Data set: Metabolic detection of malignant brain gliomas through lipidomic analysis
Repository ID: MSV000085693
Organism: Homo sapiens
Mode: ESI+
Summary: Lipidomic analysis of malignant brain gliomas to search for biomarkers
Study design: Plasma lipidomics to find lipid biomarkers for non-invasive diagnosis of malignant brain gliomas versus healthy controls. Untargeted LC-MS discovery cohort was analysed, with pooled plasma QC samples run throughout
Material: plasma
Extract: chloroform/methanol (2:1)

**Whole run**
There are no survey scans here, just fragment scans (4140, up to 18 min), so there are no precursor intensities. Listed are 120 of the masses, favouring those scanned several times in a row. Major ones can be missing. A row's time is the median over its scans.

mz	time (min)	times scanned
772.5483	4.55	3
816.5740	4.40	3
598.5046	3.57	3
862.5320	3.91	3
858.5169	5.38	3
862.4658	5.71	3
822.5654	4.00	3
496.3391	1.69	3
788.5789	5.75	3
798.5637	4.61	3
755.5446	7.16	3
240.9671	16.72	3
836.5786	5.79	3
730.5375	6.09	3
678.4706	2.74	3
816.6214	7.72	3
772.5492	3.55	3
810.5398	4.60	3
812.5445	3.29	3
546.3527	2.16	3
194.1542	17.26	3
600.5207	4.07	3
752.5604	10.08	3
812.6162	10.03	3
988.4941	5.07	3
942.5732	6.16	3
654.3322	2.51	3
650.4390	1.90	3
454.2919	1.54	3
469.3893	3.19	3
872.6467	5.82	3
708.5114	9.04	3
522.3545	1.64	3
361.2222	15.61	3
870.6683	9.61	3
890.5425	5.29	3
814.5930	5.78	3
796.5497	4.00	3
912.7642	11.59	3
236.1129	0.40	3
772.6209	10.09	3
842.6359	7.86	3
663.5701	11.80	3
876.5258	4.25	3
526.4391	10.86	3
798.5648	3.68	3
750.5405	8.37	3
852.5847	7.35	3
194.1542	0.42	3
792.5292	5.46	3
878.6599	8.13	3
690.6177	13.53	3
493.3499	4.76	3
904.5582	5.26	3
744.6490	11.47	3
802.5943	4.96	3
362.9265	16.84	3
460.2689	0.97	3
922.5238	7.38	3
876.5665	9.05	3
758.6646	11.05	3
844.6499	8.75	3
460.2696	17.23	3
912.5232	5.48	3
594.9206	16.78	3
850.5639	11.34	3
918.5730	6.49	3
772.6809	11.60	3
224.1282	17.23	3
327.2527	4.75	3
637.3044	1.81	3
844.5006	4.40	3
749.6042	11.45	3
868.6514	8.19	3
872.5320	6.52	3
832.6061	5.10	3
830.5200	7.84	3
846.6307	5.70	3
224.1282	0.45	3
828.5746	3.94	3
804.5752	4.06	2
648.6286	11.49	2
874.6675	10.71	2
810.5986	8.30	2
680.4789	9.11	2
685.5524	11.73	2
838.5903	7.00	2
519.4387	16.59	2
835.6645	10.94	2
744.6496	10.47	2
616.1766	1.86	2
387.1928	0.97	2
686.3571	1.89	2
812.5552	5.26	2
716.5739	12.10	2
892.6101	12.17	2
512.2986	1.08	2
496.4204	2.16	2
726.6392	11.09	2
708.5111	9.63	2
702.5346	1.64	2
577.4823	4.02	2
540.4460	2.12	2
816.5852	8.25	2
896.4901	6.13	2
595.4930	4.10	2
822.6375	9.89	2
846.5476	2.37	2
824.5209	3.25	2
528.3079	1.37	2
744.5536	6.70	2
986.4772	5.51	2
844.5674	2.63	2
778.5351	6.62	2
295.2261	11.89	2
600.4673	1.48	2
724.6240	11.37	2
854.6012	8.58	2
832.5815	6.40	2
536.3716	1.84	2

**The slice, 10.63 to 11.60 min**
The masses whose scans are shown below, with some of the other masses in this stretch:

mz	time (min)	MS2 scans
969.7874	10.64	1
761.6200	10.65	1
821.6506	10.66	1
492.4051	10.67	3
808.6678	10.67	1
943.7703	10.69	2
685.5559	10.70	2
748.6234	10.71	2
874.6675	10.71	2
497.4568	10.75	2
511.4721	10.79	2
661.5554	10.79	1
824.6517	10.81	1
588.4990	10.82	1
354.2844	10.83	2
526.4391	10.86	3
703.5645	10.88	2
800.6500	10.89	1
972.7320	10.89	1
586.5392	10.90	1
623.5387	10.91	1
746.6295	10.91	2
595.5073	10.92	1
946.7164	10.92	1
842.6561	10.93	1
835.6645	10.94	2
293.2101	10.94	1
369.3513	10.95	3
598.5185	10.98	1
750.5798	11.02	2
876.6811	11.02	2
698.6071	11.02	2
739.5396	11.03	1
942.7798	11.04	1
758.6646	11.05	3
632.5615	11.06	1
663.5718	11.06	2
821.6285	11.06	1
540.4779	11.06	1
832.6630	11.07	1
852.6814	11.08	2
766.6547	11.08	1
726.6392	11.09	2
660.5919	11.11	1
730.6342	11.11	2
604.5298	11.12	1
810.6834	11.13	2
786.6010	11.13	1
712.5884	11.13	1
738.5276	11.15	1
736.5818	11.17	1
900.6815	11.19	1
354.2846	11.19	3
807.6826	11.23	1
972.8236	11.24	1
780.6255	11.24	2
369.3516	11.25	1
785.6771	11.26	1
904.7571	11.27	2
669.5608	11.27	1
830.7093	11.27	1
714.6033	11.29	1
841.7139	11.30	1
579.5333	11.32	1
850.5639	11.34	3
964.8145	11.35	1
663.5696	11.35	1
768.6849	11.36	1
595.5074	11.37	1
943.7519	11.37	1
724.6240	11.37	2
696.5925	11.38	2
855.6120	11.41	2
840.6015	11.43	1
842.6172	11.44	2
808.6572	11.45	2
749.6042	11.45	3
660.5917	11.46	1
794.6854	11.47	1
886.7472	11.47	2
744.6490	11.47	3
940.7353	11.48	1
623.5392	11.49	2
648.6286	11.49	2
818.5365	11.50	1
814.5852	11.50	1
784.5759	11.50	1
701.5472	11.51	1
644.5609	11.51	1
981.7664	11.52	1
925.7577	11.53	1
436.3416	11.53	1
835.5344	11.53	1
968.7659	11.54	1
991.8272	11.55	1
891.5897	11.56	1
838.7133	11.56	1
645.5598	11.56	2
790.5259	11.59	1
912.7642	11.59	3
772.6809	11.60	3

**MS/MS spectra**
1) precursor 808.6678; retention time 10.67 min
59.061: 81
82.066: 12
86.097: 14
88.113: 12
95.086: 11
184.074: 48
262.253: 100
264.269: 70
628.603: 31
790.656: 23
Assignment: Lipid: HexCer 42:3;O2 (C48H89NO8, [M+H]+).
Assigned peaks:
- 790.656 C48H88NO7+ (H2O lost)
- 264.269 C18H34N+
- 262.253 C18H32N+
- 95.086 C7H11+
- 88.113 C5H14N+
- 82.066 C5H8N+

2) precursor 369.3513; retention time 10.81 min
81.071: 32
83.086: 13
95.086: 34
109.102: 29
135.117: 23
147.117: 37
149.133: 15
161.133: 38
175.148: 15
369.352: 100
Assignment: Ion formula C27H45+; adduct and structure open.
Assigned peaks:
- 369.352 C27H45+ precursor
- 175.148 C13H19+
- 161.133 C12H17+
- 149.133 C11H17+
- 147.117 C11H15+
- 135.117 C10H15+
- 109.102 C8H13+
- 95.086 C7H11+
- 83.086 C6H11+
- 81.071 C6H9+

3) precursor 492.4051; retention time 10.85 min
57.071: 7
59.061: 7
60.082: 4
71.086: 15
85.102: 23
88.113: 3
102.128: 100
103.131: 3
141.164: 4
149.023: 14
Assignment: Ion formula C30H54NO4+; adduct and structure open.
Assigned peaks:
- 149.023 C8H5O3+
- 85.102 C6H13+
- 71.086 C5H11+
- 57.071 C4H9+

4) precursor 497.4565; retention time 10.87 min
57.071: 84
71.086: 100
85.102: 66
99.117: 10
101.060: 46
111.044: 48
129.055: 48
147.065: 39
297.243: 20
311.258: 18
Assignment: Ion formula C31H61O4+; adduct and structure open. Class: Fatty Acyls.
Assigned peaks:
- 311.258 C19H35O3+
- 297.243 C18H33O3+
- 147.065 C6H11O4+
- 129.055 C6H9O3+
- 111.044 C6H7O2+
- 101.060 C5H9O2+
- 99.117 C7H15+
- 85.102 C6H13+
- 71.086 C5H11+
- 57.071 C4H9+

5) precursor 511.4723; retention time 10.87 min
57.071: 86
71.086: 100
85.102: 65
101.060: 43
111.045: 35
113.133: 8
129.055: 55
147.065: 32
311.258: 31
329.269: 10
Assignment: Ion formula C32H63O4+; adduct and structure open. Class: Fatty Acyls.
Assigned peaks:
- 329.269 C19H37O4+
- 311.258 C19H35O3+
- 147.065 C6H11O4+
- 129.055 C6H9O3+
- 113.133 C8H17+
- 111.045 C6H7O2+
- 101.060 C5H9O2+
- 85.102 C6H13+
- 71.086 C5H11+
- 57.071 C4H9+

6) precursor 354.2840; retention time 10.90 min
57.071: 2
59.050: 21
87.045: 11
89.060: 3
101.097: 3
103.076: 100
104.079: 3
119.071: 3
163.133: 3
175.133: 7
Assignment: Ion C17H40NO6+, likely [M+NH4]+ of C17H36O6; structure open.
Assigned peaks:
- 175.133 C9H19O3+
- 103.076 C5H11O2+
- 87.045 C4H7O2+
- 59.050 C3H7O+
Chance of each structure for C17H36O6 [M+NH4]+:
- CCCCOCCOCCOCOCCOCCOCCCC (0.42)
- not listed (0.58)

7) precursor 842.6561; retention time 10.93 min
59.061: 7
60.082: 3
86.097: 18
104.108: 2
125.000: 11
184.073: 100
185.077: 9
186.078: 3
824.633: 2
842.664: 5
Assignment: Ion C48H93NO8P+, likely [M+H]+ of C48H92NO8P; structure open.
Assigned peaks:
- 842.664 C48H93NO8P+ precursor
- 125.000 C2H6O4P+
- 86.097 C5H12N+

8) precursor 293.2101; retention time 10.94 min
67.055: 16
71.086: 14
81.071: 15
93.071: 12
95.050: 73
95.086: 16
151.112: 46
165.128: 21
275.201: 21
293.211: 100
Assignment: Ion formula C18H29O3+; adduct and structure open.
Assigned peaks:
- 293.211 C18H29O3+ precursor
- 275.201 C18H27O2+ (H2O lost)
- 165.128 C11H17O+
- 151.112 C10H15O+
- 95.086 C7H11+
- 95.050 C6H7O+
- 93.071 C7H9+
- 81.071 C6H9+
- 71.086 C5H11+
- 67.055 C5H7+

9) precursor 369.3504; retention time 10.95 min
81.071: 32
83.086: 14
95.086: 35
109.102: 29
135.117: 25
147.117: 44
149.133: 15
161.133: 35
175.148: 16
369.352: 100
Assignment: Ion formula C27H45+; adduct and structure open. Class: Steroids and steroid derivatives.
Assigned peaks:
- 369.352 C27H45+ precursor
- 175.148 C13H19+
- 161.133 C12H17+
- 149.133 C11H17+
- 147.117 C11H15+
- 135.117 C10H15+
- 109.102 C8H13+
- 95.086 C7H11+
- 83.086 C6H11+
- 81.071 C6H9+

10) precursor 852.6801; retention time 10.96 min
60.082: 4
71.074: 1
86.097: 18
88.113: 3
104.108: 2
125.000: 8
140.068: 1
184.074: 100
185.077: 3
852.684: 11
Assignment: Level 3: PC O-42:4 | C50H94NO7P | [M+H]+. Only the total of carbons and double bonds is known.
Assigned peaks:
- 852.684 C50H95NO7P+ precursor
- 125.000 C2H6O4P+
- 86.097 C5H12N+

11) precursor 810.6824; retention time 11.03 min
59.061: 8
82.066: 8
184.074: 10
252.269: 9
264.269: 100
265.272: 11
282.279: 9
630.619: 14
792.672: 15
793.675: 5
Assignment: Lipid: HexCer 18:1;O2/24:1 (C48H91NO8, [M+H]+).
Assigned peaks:
- 792.672 C48H90NO7+ (H2O lost)
- 630.619 C42H80NO2+
- 282.279 C18H36NO+
- 264.269 C18H34N+
- 252.269 C17H34N+
- 82.066 C5H8N+

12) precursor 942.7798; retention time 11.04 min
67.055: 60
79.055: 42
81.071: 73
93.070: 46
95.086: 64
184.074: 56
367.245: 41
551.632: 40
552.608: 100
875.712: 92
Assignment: By mass alone: 95.086 C7H11+, 93.070 C7H9+, 81.071 C6H9+, 79.055 C6H7+, 67.055 C5H7+.

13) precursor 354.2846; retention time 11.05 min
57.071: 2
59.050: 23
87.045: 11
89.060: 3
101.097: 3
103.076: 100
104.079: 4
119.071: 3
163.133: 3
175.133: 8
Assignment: Ion C17H40NO6+, likely [M+NH4]+ of C17H36O6; structure open.
Assigned peaks:
- 175.133 C9H19O3+
- 103.076 C5H11O2+
- 87.045 C4H7O2+
- 59.050 C3H7O+
Chance of each structure for C17H36O6 [M+NH4]+:
- CCCCOCCOCCOCOCCOCCOCCCC (0.42)
- not listed (0.58)

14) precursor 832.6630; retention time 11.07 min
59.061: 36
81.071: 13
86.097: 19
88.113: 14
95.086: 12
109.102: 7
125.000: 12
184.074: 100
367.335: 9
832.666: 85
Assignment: Comes out with scan 11, and together they fit one molecule, C48H91NO8, as [M+H]+ there and [M+Na]+ here. From this scan alone: By mass alone: 109.102 C8H13+, 95.086 C7H11+, 88.113 C5H14N+, 86.097 C5H12N+, 81.071 C6H9+, 59.061 C2H7N2+.

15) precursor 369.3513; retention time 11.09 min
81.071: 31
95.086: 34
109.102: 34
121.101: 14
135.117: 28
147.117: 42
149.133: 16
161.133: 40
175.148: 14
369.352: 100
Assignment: Ion formula C27H45+; adduct and structure open. Class: Steroids and steroid derivatives.
Assigned peaks:
- 369.352 C27H45+ precursor
- 175.148 C13H19+
- 161.133 C12H17+
- 149.133 C11H17+
- 147.117 C11H15+
- 135.117 C10H15+
- 121.101 C9H13+
- 109.102 C8H13+
- 95.086 C7H11+
- 81.071 C6H9+

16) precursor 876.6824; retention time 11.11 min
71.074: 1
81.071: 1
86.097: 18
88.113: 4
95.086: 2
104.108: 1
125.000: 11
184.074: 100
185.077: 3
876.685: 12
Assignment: [M+H]+ of PC O-44:6, C52H94NO7P (rule-based lipid annotation). Sum composition; the individual chains are not resolved.
Assigned peaks:
- 876.685 C52H95NO7P+ precursor
- 125.000 C2H6O4P+
- 86.097 C5H12N+

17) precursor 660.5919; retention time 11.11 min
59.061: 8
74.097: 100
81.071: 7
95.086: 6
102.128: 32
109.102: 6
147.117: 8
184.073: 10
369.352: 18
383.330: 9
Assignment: Formula candidates: C42H78NO4+, score 0.75. Assuming C42H78NO4+: assigned ions: 369.352 C27H45+, 147.117 C11H15+, 109.102 C8H13+, 95.086 C7H11+, 81.071 C6H9+.

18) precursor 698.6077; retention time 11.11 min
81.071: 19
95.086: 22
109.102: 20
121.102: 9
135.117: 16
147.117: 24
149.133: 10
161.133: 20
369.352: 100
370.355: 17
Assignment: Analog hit: CE 18:2 | [M+NH4]+ | delta +31.9898 | +O2. That gives C45H76O4 ([M+NH4]+). Likely change: two more oxygens. The link is tentative.
Assigned peaks:
- 369.352 C27H45+
- 161.133 C12H17+
- 149.133 C11H17+
- 147.117 C11H15+
- 135.117 C10H15+
- 121.102 C9H13+
- 109.102 C8H13+
- 95.086 C7H11+
- 81.071 C6H9+

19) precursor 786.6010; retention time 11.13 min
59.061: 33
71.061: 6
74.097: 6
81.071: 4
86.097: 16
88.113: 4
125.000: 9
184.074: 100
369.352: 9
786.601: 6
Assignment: phosphatidylcholine; PC 36:2; C44H84NO8P; [M+H]+.
Assigned peaks:
- 786.601 C44H85NO8P+ precursor
- 369.352 C27H45+
- 125.000 C2H6O4P+
- 86.097 C5H12N+
- 81.071 C6H9+
- 74.097 C4H12N+

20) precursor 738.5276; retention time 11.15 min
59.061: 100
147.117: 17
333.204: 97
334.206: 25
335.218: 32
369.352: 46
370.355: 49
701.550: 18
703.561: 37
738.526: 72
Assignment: By mass alone: 147.117 C11H15+, 59.061 C2H7N2+.

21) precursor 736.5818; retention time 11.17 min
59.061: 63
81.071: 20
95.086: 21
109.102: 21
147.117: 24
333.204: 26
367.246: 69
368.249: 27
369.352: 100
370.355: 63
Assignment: Best ion formula, uncertain: C45H79NNaO5+. Another ion of the same compound would help confirm this.
Assigned peaks:
- 333.204 C18H30NaO4+
- 147.117 C11H15+
- 109.102 C8H13+
- 95.086 C7H11+
- 81.071 C6H9+

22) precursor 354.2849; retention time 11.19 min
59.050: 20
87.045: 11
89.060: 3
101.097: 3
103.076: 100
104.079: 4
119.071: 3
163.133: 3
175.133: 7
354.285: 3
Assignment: Ion C17H40NO6+, likely [M+NH4]+ of C17H36O6; structure open.
Assigned peaks:
- 354.285 C17H40NO6+ precursor
- 175.133 C9H19O3+
- 103.076 C5H11O2+
- 87.045 C4H7O2+
- 59.050 C3H7O+
Chance of each structure for C17H36O6 [M+NH4]+:
- CCCCOCCOCCOCOCCOCCOCCCC (0.42)
- not listed (0.58)

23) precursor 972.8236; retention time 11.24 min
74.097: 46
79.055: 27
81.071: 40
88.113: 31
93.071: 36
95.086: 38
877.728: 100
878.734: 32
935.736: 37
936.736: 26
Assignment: By mass alone: 95.086 C7H11+, 93.071 C7H9+, 88.113 C5H14N+, 81.071 C6H9+, 79.055 C6H7+, 74.097 C4H12N+.

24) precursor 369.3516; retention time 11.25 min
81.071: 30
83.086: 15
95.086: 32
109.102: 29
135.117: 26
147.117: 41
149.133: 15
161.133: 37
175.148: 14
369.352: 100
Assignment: Ion formula C27H45+; adduct and structure open. Class: Steroids and steroid derivatives. Possibly formed in the source.
Assigned peaks:
- 369.352 C27H45+ precursor
- 175.148 C13H19+
- 161.133 C12H17+
- 149.133 C11H17+
- 147.117 C11H15+
- 135.117 C10H15+
- 109.102 C8H13+
- 95.086 C7H11+
- 83.086 C6H11+
- 81.071 C6H9+

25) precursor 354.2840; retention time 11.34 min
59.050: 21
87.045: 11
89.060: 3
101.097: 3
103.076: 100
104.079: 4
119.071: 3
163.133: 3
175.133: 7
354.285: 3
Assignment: Ion C17H40NO6+, likely [M+NH4]+ of C17H36O6; structure open.
Assigned peaks:
- 354.285 C17H40NO6+ precursor
- 175.133 C9H19O3+
- 103.076 C5H11O2+
- 87.045 C4H7O2+
- 59.050 C3H7O+
Chance of each structure for C17H36O6 [M+NH4]+:
- CCCCOCCOCCOCOCCOCCOCCCC (0.42)
- not listed (0.58)

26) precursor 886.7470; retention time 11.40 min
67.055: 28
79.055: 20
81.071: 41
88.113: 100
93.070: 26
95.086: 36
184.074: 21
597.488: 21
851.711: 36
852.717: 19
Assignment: Ion formula C55H100NO7+; adduct and structure open.
Assigned peaks:
- 852.717 C54H94NO6+
- 851.711 C55H95O6+ (H2O + NH3 lost)
- 597.488 C39H65O4+
- 95.086 C7H11+
- 93.070 C7H9+
- 81.071 C6H9+
- 79.055 C6H7+
- 67.055 C5H7+

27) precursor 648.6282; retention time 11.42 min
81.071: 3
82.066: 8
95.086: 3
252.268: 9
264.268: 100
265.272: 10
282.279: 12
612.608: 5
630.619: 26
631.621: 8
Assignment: Fragments are those of a ceramide. Mass fits Cer 18:1;O2/24:1, C42H81NO3, as [M+H]+.
Assigned peaks:
- 630.619 C42H80NO2+ (H2O lost)
- 612.608 C42H78NO+ (2 H2O lost)
- 282.279 C18H36NO+
- 264.268 C18H34N+
- 252.268 C17H34N+
- 82.066 C5H8N+

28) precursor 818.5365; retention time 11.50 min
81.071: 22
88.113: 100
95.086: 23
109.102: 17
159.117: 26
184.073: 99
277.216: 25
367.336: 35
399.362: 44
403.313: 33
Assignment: By mass alone: 159.117 C12H15+, 109.102 C8H13+, 95.086 C7H11+, 88.113 C5H14N+, 81.071 C6H9+.

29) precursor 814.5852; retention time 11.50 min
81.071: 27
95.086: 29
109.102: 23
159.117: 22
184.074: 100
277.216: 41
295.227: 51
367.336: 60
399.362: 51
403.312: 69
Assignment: By mass alone: 159.117 C12H15+, 109.102 C8H13+, 95.086 C7H11+, 81.071 C6H9+.

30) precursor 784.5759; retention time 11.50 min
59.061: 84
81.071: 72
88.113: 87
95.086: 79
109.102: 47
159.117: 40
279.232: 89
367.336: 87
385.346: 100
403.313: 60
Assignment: By mass alone: 159.117 C12H15+, 109.102 C8H13+, 95.086 C7H11+, 88.113 C5H14N+, 81.071 C6H9+, 59.061 C2H7N2+.

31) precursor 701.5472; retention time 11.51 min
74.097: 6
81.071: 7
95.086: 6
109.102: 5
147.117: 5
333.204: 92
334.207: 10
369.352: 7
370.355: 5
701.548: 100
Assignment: Ion C45H74NaO4+, likely [M+Na]+ of C45H74O4; structure open. Another ion of the same compound would help confirm this.
Assigned peaks:
- 701.548 C45H74NaO4+ precursor
- 333.204 C18H30NaO4+
- 147.117 C11H15+
- 109.102 C8H13+
- 95.086 C7H11+
- 81.071 C6H9+

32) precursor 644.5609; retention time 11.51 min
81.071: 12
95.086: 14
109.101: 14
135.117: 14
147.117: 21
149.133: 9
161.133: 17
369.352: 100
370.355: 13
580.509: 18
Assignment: Ion C41H74NO4+, likely [M+NH4]+ of C41H70O4; structure open.
Assigned peaks:
- 580.509 C39H66NO2+
- 369.352 C27H45+
- 161.133 C12H17+
- 149.133 C11H17+
- 147.117 C11H15+
- 135.117 C10H15+
- 109.101 C8H13+
- 95.086 C7H11+
- 81.071 C6H9+
Chance of each structure for C41H70O4 [M+NH4]+:
- CC(C)CCCC(C)C1CCC2C3CC=C4CC(OC(=O)CCCCCCCCCCCCC(=O)O)CCC4(C)C3CCC12C (0.22)
- CCOC(=O)CCCCCCCCCCC(=O)OC1CCC2(C)C(=CCC3C2CCC2(C)C(C(C)CCCC(C)C)CCC32)C1 (in silico) (0.03)
- not listed (0.75)

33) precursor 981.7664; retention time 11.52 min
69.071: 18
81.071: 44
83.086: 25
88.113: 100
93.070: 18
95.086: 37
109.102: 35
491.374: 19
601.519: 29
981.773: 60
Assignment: By mass alone: 109.102 C8H13+, 95.086 C7H11+, 93.070 C7H9+, 88.113 C5H14N+, 83.086 C6H11+, 81.071 C6H9+, 69.071 C5H9+.

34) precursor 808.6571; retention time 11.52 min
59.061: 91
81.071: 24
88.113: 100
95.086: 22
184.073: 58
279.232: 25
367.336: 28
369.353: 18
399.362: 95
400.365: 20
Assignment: By mass alone: 95.086 C7H11+, 88.113 C5H14N+, 81.071 C6H9+, 59.061 C2H7N2+.

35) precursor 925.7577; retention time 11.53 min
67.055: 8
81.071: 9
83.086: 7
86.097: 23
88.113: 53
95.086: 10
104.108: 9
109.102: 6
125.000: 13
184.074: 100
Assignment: By mass alone: 109.102 C8H13+, 104.108 C5H14NO+, 95.086 C7H11+, 88.113 C5H14N+, 86.097 C5H12N+, 83.086 C6H11+, 81.071 C6H9+, 67.055 C5H7+.

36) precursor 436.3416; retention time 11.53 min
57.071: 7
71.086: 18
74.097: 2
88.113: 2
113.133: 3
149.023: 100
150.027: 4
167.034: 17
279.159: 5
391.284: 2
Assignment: Ion C26H46NO4+, likely [M+NH4]+ of C26H42O4; structure open.
Assigned peaks:
- 279.159 C16H23O4+
- 167.034 C8H7O4+
- 149.023 C8H5O3+
- 71.086 C5H11+
- 57.071 C4H9+

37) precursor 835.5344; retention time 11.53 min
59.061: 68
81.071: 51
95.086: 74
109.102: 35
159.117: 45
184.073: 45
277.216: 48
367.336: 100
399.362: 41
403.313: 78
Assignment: By mass alone: 159.117 C12H15+, 109.102 C8H13+, 95.086 C7H11+, 81.071 C6H9+, 59.061 C2H7N2+.

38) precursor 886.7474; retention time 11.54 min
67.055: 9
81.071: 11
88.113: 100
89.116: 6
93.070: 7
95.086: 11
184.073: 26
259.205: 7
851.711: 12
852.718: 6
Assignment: Ion formula C55H100NO7+; adduct and structure open.
Assigned peaks:
- 851.711 C55H95O6+ (H2O + NH3 lost)
- 259.205 C18H27O+
- 95.086 C7H11+
- 93.070 C7H9+
- 81.071 C6H9+
- 67.055 C5H7+

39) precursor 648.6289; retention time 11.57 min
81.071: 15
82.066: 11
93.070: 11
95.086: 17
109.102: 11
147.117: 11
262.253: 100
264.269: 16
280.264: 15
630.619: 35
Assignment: Ion C42H82NO3+, likely [M+H]+ of C42H81NO3; structure open.
Assigned peaks:
- 630.619 C42H80NO2+ (H2O lost)
- 280.264 C18H34NO+
- 264.269 C18H34N+
- 262.253 C18H32N+
- 147.117 C11H15+
- 109.102 C8H13+
- 95.086 C7H11+
- 93.070 C7H9+
- 82.066 C5H8N+
- 81.071 C6H9+

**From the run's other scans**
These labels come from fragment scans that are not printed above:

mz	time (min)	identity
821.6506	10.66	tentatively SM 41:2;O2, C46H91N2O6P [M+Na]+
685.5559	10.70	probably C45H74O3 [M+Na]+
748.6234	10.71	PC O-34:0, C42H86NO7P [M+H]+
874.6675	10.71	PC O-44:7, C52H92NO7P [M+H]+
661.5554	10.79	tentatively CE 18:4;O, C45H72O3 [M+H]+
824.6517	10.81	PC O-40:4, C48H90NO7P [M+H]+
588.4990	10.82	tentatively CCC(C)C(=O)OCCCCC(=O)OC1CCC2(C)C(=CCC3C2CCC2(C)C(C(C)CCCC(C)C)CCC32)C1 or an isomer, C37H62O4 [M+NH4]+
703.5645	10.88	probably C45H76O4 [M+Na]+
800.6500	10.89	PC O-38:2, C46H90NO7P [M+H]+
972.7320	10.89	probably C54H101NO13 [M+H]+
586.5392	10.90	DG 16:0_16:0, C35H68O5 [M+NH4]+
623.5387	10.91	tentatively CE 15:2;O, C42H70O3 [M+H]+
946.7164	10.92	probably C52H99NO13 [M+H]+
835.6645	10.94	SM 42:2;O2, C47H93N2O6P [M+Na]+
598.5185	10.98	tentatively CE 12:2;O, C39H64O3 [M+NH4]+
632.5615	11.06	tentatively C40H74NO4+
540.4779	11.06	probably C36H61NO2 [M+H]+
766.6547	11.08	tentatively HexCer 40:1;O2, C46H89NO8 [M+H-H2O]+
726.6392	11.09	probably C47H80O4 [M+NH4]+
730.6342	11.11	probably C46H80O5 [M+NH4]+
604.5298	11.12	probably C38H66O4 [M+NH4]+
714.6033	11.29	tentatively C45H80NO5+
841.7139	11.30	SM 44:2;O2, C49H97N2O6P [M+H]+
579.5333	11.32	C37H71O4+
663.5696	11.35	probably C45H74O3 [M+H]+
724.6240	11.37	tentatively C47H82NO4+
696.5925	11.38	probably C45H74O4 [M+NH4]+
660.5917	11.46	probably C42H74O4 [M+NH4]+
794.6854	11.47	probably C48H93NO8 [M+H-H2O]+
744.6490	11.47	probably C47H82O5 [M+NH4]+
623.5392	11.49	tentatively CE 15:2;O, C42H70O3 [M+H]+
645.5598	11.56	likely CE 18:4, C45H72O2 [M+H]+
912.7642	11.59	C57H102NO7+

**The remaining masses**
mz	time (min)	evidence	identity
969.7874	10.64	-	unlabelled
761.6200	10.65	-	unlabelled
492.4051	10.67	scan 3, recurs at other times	C30H54NO4+ (perhaps background, or a peak's tail)
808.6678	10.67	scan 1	HexCer 42:3;O2, C48H89NO8 [M+H]+
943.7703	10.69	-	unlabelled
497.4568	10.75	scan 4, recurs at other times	C31H61O4+ (perhaps background, or a peak's tail)
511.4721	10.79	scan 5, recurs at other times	C32H63O4+ (perhaps background, or a peak's tail)
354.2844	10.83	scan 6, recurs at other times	probably C17H36O6 [M+NH4]+ (perhaps background, or a peak's tail)
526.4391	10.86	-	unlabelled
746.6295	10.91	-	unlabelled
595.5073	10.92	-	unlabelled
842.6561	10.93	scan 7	probably C48H92NO8P [M+H]+
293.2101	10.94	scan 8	C18H29O3+
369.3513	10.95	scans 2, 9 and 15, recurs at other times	C27H45+ (perhaps background, or a peak's tail)
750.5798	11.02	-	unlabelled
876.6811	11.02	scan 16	PC O-44:6, C52H94NO7P [M+H]+
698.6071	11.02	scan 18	probably C45H76O4 [M+NH4]+
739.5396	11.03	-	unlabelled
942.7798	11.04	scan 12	unlabelled
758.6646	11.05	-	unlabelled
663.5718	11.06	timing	probably [M+H-H2O]+ of the molecule that gives 698.6071 (C45H76O4)
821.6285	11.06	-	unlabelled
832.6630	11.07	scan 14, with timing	probably [M+Na]+ of the molecule that gives 810.6834 (HexCer 18:1;O2/24:1)
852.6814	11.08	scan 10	PC O-42:4, C50H94NO7P [M+H]+
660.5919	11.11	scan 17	unlabelled
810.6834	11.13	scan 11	HexCer 18:1;O2/24:1, C48H91NO8 [M+H]+
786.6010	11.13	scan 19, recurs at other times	PC 36:2, C44H84NO8P [M+H]+ (perhaps background, or a peak's tail)
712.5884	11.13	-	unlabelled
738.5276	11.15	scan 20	unlabelled
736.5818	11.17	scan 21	tentatively C45H79NNaO5+
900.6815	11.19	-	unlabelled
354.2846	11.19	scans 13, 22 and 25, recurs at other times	probably C17H36O6 [M+NH4]+ (perhaps background, or a peak's tail)
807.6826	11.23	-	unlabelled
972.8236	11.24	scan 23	unlabelled
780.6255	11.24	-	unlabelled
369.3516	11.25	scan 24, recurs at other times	C27H45+ (perhaps background, or a peak's tail)
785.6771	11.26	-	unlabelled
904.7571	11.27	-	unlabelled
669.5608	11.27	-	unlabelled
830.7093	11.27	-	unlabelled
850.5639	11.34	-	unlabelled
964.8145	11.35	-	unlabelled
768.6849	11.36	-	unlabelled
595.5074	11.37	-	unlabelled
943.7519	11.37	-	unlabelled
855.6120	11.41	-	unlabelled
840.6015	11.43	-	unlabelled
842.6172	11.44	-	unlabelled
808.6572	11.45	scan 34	unlabelled
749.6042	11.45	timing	probably [M+Na]+ of the molecule that gives 744.6490 (C47H82O5)
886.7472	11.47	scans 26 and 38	C55H100NO7+
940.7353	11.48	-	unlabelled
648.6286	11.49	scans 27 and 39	Cer 18:1;O2/24:1, C42H81NO3 [M+H]+
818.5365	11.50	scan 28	unlabelled
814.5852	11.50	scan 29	unlabelled
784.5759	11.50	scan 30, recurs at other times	unlabelled (perhaps background, or a peak's tail)
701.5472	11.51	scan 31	probably C45H74O4 [M+Na]+
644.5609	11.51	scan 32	probably C41H70O4 [M+NH4]+
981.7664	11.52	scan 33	unlabelled
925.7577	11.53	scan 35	unlabelled
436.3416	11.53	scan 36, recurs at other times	probably C26H42O4 [M+NH4]+ (perhaps background, or a peak's tail)
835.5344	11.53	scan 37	unlabelled
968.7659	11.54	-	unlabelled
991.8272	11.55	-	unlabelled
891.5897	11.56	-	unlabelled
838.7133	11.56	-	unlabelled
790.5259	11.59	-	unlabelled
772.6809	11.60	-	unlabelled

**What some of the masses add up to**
- At 11.02 min, 2 masses probably come from one molecule, C45H76O4: 698.6071 [M+NH4]+ and 663.5718 [M+H-H2O]+.
- At 11.13 min, 2 masses probably come from one molecule, HexCer 18:1;O2/24:1 (C48H91NO8): 810.6834 [M+H]+ and 832.6630 [M+Na]+.
- At 11.47 min, 2 masses probably come from one molecule, C47H82O5: 744.6490 [M+NH4]+ and 749.6042 [M+Na]+.